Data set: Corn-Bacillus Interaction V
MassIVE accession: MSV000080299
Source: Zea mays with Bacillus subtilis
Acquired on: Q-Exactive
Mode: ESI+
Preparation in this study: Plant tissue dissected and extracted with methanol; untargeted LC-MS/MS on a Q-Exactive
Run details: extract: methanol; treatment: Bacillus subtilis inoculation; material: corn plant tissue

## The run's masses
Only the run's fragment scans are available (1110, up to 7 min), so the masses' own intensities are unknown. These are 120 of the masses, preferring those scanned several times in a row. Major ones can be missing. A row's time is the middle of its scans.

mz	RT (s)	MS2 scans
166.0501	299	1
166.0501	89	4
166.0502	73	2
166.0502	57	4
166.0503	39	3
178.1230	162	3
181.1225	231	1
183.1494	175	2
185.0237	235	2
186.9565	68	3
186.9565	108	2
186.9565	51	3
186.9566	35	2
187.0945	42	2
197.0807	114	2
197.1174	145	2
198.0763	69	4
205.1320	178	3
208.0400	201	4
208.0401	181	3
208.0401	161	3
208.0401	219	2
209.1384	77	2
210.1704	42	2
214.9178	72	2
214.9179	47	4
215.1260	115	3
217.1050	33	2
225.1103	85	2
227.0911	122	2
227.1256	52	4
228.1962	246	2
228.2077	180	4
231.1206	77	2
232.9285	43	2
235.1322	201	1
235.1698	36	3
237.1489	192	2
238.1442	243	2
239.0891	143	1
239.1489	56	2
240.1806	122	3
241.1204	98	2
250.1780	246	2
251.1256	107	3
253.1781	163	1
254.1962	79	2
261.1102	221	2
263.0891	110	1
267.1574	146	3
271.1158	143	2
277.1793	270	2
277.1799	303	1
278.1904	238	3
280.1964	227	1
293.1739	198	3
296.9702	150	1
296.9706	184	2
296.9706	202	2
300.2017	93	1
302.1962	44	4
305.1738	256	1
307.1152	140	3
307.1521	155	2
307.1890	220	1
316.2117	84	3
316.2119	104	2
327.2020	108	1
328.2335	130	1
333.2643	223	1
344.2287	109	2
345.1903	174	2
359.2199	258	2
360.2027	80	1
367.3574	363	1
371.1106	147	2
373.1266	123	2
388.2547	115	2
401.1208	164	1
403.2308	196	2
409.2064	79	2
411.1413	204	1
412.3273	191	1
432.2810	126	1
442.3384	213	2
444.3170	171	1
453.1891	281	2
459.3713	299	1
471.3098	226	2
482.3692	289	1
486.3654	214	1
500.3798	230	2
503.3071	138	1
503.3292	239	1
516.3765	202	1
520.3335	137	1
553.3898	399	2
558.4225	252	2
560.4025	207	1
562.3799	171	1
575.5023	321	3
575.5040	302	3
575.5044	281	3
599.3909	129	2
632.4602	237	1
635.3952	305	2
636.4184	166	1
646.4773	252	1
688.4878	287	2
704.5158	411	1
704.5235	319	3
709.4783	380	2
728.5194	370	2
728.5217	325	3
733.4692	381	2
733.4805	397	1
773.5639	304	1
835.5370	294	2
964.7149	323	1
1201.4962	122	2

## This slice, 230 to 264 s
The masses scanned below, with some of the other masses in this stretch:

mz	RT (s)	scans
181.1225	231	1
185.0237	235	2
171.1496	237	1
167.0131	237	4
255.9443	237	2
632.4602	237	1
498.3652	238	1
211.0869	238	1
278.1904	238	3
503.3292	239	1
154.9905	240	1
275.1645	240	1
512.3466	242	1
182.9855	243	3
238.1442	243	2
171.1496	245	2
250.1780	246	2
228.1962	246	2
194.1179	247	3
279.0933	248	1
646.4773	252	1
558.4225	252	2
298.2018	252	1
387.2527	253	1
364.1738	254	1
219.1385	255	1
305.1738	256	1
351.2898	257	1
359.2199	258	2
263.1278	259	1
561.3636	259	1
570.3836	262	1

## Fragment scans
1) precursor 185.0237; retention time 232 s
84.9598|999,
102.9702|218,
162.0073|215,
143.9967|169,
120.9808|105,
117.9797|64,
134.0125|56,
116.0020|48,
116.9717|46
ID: Reads as calcium adduct ion (CaC5H9N2O3+). (p = 0.93)

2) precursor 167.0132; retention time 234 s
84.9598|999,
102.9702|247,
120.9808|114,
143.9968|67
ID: Likely inorganic or metal-containing ion. (p = 0.80)

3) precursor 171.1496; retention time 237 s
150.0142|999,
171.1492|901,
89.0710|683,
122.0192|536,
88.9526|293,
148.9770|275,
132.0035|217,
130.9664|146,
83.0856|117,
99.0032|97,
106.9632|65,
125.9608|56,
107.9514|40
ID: Tentative composition C9H19N2O+. The call may need more than this one scan. Much of the strong signal is not assigned to this ion.

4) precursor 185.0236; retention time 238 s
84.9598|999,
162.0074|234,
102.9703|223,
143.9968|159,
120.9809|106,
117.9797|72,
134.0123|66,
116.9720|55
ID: Reads as calcium adduct ion (CaC5H9N2O3+). (p = 0.93)

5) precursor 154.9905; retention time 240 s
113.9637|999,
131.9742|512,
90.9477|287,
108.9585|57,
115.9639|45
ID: Likely inorganic or metal-containing ion. (p = 0.80)

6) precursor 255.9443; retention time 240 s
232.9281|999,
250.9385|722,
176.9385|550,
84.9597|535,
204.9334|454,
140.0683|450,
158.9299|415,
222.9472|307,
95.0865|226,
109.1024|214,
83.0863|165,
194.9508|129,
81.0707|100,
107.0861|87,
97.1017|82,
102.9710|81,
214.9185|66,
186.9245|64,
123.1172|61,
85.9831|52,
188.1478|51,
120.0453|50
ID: Likely inorganic or metal-containing ion. (p = 0.80)

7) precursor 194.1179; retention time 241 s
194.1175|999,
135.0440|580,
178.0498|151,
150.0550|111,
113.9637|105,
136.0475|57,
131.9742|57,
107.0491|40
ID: Likely formula C11H15NO2 ([M+H]+, ion C11H16NO2+). (p = 0.74).
Fragment ions:
194.1175: C11H16NO2+ (precursor)
150.0550: C8H8NO2+
135.0440: C8H7O2+
107.0491: C7H7O+

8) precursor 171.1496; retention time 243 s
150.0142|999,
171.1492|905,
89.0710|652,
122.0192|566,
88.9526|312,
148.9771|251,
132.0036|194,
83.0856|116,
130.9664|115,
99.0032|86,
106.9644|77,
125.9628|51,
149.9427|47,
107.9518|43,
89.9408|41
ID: Tentative composition C9H19N2O+. The call may need more than this one scan. Much of the strong signal is not assigned to this ion.

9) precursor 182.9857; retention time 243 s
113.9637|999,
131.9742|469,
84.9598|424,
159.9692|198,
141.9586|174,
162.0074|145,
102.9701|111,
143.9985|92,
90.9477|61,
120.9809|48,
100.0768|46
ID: Likely inorganic or metal-containing ion. (p = 0.80)

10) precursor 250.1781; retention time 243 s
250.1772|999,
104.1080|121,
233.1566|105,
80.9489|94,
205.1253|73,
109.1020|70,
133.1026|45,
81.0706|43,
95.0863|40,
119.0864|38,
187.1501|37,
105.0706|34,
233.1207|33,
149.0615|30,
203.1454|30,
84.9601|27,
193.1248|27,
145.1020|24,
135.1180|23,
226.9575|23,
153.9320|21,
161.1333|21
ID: Composition C13H25NNaO2+; not identified further. This ion alone may not settle the call.

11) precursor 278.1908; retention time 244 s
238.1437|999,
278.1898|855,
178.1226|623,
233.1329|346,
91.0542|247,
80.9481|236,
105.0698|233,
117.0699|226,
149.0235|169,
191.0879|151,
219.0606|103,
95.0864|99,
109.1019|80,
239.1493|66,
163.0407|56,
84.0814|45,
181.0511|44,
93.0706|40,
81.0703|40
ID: Composition C20H24N+; not identified further. Much of the strong signal is not assigned to this ion.

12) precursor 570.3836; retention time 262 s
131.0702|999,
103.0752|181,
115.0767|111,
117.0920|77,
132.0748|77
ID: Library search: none. No confident formula. Fragments with one fitting formula: 131.0702 C6H11O3+, 103.0752 C5H11O2+.

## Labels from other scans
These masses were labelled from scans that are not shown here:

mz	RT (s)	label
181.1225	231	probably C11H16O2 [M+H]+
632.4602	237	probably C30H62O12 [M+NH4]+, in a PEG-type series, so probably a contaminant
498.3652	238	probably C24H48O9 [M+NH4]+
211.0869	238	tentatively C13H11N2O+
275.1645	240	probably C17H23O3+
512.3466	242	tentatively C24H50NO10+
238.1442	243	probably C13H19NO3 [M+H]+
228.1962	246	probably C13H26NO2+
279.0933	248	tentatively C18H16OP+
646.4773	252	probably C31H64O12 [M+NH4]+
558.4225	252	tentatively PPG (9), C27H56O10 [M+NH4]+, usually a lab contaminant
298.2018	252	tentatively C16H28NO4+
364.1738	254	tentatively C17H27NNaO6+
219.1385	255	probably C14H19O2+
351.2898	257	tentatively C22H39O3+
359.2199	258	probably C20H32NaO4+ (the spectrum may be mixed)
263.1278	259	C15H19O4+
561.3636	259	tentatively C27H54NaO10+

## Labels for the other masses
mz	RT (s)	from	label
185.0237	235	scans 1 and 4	probably a calcium adduct ion
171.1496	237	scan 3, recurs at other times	tentatively C9H19N2O+ (the spectrum may be mixed) (perhaps background, or a peak's tail)
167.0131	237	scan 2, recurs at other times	probably an inorganic or metal-containing ion (perhaps background, or a peak's tail)
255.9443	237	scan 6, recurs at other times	probably an inorganic or metal-containing ion (perhaps background, or a peak's tail)
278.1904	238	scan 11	probably C20H24N+ (the spectrum may be mixed)
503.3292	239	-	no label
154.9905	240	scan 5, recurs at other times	probably an inorganic or metal-containing ion (perhaps background, or a peak's tail)
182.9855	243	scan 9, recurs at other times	probably an inorganic or metal-containing ion (perhaps background, or a peak's tail)
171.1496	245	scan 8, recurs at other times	tentatively C9H19N2O+ (the spectrum may be mixed) (perhaps background, or a peak's tail)
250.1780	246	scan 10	probably C13H25NNaO2+
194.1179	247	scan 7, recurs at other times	probably C11H15NO2 [M+H]+ (perhaps background, or a peak's tail)
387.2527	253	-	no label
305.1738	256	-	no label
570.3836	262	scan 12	no label